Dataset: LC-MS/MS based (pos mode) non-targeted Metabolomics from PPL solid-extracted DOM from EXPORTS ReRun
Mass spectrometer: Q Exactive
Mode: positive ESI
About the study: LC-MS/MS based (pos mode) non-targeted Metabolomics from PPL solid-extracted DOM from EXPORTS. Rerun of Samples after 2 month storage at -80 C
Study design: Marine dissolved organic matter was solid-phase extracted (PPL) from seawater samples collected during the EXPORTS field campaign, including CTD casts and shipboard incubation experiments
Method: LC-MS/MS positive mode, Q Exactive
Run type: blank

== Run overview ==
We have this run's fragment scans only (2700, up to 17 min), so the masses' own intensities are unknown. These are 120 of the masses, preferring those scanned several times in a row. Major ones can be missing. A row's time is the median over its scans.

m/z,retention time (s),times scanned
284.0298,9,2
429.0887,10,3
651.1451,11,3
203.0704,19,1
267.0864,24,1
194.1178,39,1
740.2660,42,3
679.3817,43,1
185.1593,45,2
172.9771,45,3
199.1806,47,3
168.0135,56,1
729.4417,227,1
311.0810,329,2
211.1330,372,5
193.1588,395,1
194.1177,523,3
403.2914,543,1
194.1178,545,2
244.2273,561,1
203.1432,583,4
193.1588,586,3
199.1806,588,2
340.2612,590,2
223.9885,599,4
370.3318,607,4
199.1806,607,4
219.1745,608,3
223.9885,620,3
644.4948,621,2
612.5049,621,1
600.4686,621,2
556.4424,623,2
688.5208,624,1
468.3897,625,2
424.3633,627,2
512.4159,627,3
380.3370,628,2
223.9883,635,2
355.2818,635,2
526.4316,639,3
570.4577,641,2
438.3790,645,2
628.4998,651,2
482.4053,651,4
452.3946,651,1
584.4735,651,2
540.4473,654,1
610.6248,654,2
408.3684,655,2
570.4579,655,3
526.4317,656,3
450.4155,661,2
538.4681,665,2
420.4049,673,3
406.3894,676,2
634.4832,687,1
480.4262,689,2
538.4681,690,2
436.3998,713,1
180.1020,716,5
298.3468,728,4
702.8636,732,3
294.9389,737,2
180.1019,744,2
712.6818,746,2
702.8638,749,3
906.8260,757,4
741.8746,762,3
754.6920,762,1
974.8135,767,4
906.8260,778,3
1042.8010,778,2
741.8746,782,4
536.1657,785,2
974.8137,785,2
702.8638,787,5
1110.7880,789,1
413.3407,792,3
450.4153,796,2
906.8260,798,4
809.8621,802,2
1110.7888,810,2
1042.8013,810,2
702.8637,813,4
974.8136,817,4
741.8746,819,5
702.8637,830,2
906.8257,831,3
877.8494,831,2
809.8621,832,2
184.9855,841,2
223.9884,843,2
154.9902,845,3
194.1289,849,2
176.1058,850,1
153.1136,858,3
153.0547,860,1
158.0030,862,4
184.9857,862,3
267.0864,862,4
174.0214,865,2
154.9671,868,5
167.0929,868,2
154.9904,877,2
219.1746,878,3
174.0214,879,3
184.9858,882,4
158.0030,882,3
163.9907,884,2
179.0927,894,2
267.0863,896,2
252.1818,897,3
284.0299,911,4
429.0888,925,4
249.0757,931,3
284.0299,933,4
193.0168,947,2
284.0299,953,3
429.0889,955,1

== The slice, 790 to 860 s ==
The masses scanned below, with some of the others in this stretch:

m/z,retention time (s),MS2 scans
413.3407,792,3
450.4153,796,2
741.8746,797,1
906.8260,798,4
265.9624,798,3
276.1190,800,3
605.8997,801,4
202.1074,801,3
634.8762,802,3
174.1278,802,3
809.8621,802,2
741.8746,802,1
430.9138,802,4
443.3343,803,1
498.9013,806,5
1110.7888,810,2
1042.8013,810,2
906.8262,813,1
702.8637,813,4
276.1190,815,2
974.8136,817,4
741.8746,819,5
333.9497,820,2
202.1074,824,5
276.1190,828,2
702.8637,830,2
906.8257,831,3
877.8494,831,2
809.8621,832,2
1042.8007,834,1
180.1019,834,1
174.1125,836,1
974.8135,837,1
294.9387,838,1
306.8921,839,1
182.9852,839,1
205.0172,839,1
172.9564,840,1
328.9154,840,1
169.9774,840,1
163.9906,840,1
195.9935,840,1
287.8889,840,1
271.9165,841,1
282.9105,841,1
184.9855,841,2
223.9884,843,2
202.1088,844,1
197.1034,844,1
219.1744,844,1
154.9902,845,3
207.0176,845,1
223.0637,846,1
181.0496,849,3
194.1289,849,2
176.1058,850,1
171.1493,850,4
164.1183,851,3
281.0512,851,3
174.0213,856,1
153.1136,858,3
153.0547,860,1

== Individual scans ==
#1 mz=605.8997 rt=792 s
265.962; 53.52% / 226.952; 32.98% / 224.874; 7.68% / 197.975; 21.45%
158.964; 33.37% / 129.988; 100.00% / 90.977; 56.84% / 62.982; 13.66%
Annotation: Likely inorganic or metal-containing ion. Confidence 0.80.

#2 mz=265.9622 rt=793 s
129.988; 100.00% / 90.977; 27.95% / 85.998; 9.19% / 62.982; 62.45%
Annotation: Likely inorganic or metal-containing ion. Confidence 0.80.

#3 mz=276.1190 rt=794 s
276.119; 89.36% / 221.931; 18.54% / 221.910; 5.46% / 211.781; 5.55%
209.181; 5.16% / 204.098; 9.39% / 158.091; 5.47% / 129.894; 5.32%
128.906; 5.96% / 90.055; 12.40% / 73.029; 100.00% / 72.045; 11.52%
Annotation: Composition C10H18N3O6+; not identified further. Confidence 0.96.
Fragment ions:
  72.045 = C3H6NO+
  73.029 = C3H5O2+
  90.055 = C3H8NO2+
  204.098 = C7H14N3O4+
  276.119 = precursor

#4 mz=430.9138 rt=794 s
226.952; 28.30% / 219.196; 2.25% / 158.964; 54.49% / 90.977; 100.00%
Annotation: Likely salt cluster ion. Confidence 0.84.

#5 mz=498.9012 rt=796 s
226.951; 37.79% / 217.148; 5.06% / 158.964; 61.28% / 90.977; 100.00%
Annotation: Likely salt cluster ion. Confidence 0.96.

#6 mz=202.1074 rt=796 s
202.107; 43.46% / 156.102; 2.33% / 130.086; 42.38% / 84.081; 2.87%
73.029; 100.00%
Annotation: Composition C9H16NO4+; not identified further. Confidence 0.99.
Fragment ions:
  73.029 = C3H5O2+
  130.086 = C6H12NO2+
  202.107 = precursor

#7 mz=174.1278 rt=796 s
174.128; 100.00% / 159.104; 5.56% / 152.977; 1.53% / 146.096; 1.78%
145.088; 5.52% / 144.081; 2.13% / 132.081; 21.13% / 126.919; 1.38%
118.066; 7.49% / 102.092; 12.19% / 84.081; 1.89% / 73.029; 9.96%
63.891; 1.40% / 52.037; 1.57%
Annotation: Likely 2,2,4-Trimethyl-1,2-dihydroquinoline, CC1=CC(C)(C)Nc2ccccc21 (C12H15N, [M+H]+). Confidence 0.76.
Fragment ions:
  84.081 = C5H10N+
  118.066 = C8H8N+
  132.081 = C9H10N+
  144.081 = C10H10N+
  145.088 = C10H11N+•
  146.096 = C10H12N+
  159.104 = C11H13N+•
  174.128 = precursor
Structure candidates for C12H15N [M+H]+, most likely first:
  0.76 2,2,4-Trimethyl-1,2-dihydroquinoline, CC1=CC(C)(C)Nc2ccccc21
  0.24 none of these

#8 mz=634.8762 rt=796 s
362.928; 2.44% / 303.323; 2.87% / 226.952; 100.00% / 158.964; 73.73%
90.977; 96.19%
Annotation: Likely salt cluster ion. Confidence 0.80.

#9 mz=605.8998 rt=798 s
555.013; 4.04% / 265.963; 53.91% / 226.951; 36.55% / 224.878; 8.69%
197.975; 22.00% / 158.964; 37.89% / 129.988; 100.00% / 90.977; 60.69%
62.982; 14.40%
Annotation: Likely inorganic or metal-containing ion. Confidence 0.80.

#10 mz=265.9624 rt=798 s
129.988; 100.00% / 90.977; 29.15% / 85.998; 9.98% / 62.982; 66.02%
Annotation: Likely inorganic or metal-containing ion. Confidence 0.80.

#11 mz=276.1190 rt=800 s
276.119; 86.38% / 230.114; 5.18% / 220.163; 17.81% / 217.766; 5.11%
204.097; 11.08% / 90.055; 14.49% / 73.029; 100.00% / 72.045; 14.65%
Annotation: Composition C10H18N3O6+; not identified further. Confidence 0.96.
Fragment ions:
  72.045 = C3H6NO+
  73.029 = C3H5O2+
  90.055 = C3H8NO2+
  204.097 = C7H14N3O4+
  230.114 = C9H16N3O4+
  276.119 = precursor

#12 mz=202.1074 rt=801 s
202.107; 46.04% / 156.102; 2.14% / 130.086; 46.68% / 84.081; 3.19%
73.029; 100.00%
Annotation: Composition C9H16NO4+; not identified further. Confidence 0.99. Class: Carboxylic acids and derivatives.
Fragment ions:
  73.029 = C3H5O2+
  130.086 = C6H12NO2+
  202.107 = precursor

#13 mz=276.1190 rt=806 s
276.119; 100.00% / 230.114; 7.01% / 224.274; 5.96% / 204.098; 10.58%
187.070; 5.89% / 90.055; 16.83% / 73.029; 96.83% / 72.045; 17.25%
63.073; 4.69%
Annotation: Composition C10H18N3O6+; not identified further. Confidence 0.96.
Fragment ions:
  72.045 = C3H6NO+
  73.029 = C3H5O2+
  90.055 = C3H8NO2+
  204.098 = C7H14N3O4+
  230.114 = C9H16N3O4+
  276.119 = precursor

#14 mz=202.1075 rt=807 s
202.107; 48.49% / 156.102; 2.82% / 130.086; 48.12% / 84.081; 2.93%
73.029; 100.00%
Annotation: Composition C9H16NO4+; not identified further. Confidence 0.99.
Fragment ions:
  73.029 = C3H5O2+
  130.086 = C6H12NO2+
  202.107 = precursor

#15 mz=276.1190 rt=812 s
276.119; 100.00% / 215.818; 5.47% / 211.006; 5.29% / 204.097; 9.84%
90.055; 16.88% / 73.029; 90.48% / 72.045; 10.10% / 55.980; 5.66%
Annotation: Composition C10H18N3O6+; not identified further. Confidence 0.96.
Fragment ions:
  72.045 = C3H6NO+
  73.029 = C3H5O2+
  90.055 = C3H8NO2+
  276.119 = precursor

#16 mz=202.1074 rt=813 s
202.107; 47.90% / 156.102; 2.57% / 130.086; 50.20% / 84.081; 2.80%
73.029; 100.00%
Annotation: Composition C9H16NO4+; not identified further. Confidence 0.99.
Fragment ions:
  73.029 = C3H5O2+
  130.086 = C6H12NO2+
  202.107 = precursor

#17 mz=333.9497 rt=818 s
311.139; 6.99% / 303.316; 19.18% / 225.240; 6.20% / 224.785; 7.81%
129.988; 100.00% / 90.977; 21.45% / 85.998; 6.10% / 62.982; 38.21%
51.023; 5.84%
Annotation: Likely inorganic or metal-containing ion. Confidence 0.80.

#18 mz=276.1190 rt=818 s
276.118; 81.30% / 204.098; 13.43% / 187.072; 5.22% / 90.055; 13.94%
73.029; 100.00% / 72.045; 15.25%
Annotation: Composition C10H18N3O6+; not identified further. Confidence 0.96.
Fragment ions:
  72.045 = C3H6NO+
  73.029 = C3H5O2+
  90.055 = C3H8NO2+
  187.072 = C7H11N2O4+
  204.098 = C7H14N3O4+
  276.118 = precursor

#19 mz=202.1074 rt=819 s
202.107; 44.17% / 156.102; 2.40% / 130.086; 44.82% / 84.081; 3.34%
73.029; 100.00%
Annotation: Composition C9H16NO4+; not identified further. Confidence 0.99.
Fragment ions:
  73.029 = C3H5O2+
  130.086 = C6H12NO2+
  202.107 = precursor

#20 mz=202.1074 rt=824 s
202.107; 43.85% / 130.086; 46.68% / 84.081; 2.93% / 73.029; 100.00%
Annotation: Composition C9H16NO4+; not identified further. Confidence 0.99. Class: Carboxylic acids and derivatives.
Fragment ions:
  73.029 = C3H5O2+
  130.086 = C6H12NO2+
  202.107 = precursor

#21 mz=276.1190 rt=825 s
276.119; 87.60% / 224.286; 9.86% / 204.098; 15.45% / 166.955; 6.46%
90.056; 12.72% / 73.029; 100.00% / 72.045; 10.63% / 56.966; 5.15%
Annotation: Composition C10H18N3O6+; not identified further. Confidence 0.96.
Fragment ions:
  72.045 = C3H6NO+
  73.029 = C3H5O2+
  90.056 = C3H8NO2+
  204.098 = C7H14N3O4+
  276.119 = precursor

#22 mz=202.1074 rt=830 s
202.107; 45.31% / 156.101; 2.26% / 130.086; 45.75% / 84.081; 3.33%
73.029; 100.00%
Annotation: Composition C9H16NO4+; not identified further. Confidence 0.99.
Fragment ions:
  73.029 = C3H5O2+
  130.086 = C6H12NO2+
  202.107 = precursor

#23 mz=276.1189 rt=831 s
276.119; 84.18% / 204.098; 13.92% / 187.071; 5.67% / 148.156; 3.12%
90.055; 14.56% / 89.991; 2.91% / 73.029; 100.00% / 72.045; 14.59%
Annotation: Composition C10H18N3O6+; not identified further. Confidence 0.96.
Fragment ions:
  72.045 = C3H6NO+
  73.029 = C3H5O2+
  90.055 = C3H8NO2+
  204.098 = C7H14N3O4+
  276.119 = precursor

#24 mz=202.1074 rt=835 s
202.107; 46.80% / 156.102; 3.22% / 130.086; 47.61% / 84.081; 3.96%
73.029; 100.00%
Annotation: Composition C9H16NO4+; not identified further. Confidence 0.99.
Fragment ions:
  73.029 = C3H5O2+
  130.086 = C6H12NO2+
  202.107 = precursor

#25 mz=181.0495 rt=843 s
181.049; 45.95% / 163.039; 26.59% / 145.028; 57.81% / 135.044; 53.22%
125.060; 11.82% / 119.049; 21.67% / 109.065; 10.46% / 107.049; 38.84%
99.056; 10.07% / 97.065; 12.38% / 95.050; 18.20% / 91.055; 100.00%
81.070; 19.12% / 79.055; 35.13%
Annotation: Level 3: related to the [M+H]+ ion of Cantharidin, CC12C(=O)OC(=O)C1(C)C1CCC2O1, with -CH4 (-16.0313 Da). 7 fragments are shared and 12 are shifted. Likely C9H8O4, observed as [M+H]+. Treat the relationship as a lead only.
Fragment ions:
  79.055 = C6H7+
  81.070 = C6H9+
  91.055 = C7H7+
  95.050 = C6H7O+
  107.049 = C7H7O+
  109.065 = C7H9O+
  125.060 = C7H9O2+
  135.044 = C8H7O2+
  163.039 = C9H7O3+
  181.049 = precursor

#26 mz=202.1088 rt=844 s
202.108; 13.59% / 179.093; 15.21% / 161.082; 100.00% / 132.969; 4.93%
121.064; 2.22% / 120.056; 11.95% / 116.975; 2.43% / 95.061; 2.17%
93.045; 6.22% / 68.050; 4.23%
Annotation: Composition C10H12N5+; not identified further. Confidence 0.99.
Fragment ions:
  68.050 = C4H6N+
  93.045 = C5H5N2+
  120.056 = C6H6N3+
  161.082 = C8H9N4+
  202.108 = precursor

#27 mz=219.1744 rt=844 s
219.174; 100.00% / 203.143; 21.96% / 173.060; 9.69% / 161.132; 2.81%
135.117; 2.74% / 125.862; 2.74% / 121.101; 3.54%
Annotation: C15H23O+; most likely C15H22O as [M+H]+. No structure assigned. Confidence 0.74.
Fragment ions:
  121.101 = C9H13+
  135.117 = C10H15+
  203.143 = C14H19O+
  219.174 = precursor
Structure candidates for C15H22O [M+H]+, most likely first:
  0.33 beta-Sinensal, C=CC(=C)CCC=C(C)CCC=C(C)C=O
  0.04 CC1C=C(C2CCC2)C(C2CC2)CC1C=O
  0.63 none of these

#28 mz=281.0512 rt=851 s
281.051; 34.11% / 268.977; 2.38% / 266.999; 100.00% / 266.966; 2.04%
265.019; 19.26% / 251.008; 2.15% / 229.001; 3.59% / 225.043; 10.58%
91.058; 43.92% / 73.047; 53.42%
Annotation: Likely siloxane background ion. Confidence 0.95.

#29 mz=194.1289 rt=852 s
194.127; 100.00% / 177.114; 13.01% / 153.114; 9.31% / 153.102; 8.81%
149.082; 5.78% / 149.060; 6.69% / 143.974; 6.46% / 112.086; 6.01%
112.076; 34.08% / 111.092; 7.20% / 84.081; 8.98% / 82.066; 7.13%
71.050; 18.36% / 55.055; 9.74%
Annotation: Low-mass fragments fit 153.114 C7H13N4+, 149.082 C7H9N4+, 112.076 C6H10NO+, 111.092 C6H11N2+, 84.081 C5H10N+, 82.066 C5H8N+, 71.050 C4H7O+.

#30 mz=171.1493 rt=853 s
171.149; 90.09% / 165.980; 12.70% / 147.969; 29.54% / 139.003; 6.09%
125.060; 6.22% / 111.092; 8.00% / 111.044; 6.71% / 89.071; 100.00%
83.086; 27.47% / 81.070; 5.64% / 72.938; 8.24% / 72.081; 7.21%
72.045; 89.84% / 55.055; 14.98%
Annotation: C9H19N2O+; most likely C9H18N2O as [M+H]+. No structure assigned. Confidence 0.87.
Fragment ions:
  55.055 = C4H7+
  72.045 = C3H6NO+
  72.081 = C4H10N+
  81.070 = C6H9+
  83.086 = C6H11+
  89.071 = C3H9N2O+
  111.092 = C6H11N2+
  171.149 = precursor
Structure candidates for C9H18N2O [M+H]+, most likely first:
  0.19 3-Cyclohexyl-1,1-dimethylurea, CN(C)C(=O)NC1CCCCC1
  0.81 none of these

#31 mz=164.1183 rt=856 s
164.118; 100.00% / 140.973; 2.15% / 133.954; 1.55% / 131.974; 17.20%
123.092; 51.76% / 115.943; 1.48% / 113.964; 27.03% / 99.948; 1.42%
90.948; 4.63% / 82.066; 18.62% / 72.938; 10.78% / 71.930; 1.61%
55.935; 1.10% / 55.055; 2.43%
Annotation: Best ion formula, uncertain: C9H14N3+. This spectrum alone may not be enough to confirm it. Confidence 0.84.
Fragment ions:
  55.055 = C4H7+
  82.066 = C5H8N+
  123.092 = C7H11N2+
  164.118 = precursor

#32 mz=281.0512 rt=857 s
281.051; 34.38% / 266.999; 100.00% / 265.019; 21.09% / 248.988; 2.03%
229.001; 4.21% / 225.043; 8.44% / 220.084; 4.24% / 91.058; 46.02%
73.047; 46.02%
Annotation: Likely siloxane background ion. Confidence 0.95.

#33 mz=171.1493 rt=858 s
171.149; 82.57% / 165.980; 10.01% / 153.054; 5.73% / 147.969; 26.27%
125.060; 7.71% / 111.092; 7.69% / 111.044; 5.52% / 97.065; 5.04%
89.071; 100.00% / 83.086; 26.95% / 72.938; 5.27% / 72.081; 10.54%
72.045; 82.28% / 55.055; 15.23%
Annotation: C9H19N2O+; most likely C9H18N2O as [M+H]+. No structure assigned. Confidence 0.87.
Fragment ions:
  55.055 = C4H7+
  72.045 = C3H6NO+
  72.081 = C4H10N+
  83.086 = C6H11+
  89.071 = C3H9N2O+
  97.065 = C6H9O+
  111.092 = C6H11N2+
  171.149 = precursor
Structure candidates for C9H18N2O [M+H]+, most likely first:
  0.19 3-Cyclohexyl-1,1-dimethylurea, CN(C)C(=O)NC1CCCCC1
  0.81 none of these

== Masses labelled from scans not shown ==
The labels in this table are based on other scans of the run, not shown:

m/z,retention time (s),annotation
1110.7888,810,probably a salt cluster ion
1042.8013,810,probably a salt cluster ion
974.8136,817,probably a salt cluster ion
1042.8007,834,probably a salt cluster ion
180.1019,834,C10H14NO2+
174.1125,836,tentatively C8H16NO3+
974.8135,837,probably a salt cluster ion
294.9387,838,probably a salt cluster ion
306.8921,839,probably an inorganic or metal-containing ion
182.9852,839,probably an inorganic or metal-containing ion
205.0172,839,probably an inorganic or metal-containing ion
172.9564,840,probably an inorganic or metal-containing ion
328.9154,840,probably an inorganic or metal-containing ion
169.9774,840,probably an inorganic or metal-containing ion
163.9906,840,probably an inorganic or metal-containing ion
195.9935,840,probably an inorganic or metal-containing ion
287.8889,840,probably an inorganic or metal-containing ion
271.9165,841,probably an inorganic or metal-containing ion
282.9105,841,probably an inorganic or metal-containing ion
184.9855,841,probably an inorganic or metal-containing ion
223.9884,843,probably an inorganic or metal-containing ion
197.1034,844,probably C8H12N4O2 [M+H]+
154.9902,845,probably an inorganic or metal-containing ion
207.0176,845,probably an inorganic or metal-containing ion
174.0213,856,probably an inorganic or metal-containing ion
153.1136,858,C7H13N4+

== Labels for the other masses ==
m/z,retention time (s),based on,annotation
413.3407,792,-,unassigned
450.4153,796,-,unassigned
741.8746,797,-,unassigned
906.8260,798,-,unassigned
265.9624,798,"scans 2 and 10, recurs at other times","probably an inorganic or metal-containing ion (perhaps background, or a peak's tail)"
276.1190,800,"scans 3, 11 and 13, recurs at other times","C10H18N3O6+ (perhaps background, or a peak's tail)"
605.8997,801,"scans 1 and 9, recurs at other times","probably an inorganic or metal-containing ion (perhaps background, or a peak's tail)"
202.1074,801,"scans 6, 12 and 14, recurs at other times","C9H16NO4+ (perhaps background, or a peak's tail)"
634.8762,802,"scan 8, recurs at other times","probably a salt cluster ion (perhaps background, or a peak's tail)"
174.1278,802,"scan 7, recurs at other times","likely 2,2,4-Trimethyl-1,2-dihydroquinoline, C12H15N [M+H]+, usually a lab contaminant (perhaps background, or a peak's tail)"
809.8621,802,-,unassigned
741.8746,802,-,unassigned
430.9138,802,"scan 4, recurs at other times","probably a salt cluster ion (perhaps background, or a peak's tail)"
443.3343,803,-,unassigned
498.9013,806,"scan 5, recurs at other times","probably a salt cluster ion (perhaps background, or a peak's tail)"
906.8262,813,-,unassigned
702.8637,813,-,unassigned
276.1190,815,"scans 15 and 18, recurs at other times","C10H18N3O6+ (perhaps background, or a peak's tail)"
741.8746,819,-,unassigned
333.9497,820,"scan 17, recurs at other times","probably an inorganic or metal-containing ion (perhaps background, or a peak's tail)"
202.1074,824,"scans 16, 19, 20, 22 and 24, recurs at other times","C9H16NO4+ (perhaps background, or a peak's tail)"
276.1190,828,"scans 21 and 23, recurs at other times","C10H18N3O6+ (perhaps background, or a peak's tail)"
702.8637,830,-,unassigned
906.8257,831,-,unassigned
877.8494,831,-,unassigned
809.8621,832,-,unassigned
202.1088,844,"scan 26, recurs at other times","C10H12N5+ (perhaps background, or a peak's tail)"
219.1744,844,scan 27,probably C15H22O [M+H]+
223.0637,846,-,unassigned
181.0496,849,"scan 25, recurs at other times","probably C9H8O4 [M+H]+ (perhaps background, or a peak's tail)"
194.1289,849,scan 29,unassigned
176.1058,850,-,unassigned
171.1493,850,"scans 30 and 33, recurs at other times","probably C9H18N2O [M+H]+ (perhaps background, or a peak's tail)"
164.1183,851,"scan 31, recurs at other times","tentatively C9H14N3+ (perhaps background, or a peak's tail)"
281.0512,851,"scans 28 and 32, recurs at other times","probably a siloxane background ion (perhaps background, or a peak's tail)"
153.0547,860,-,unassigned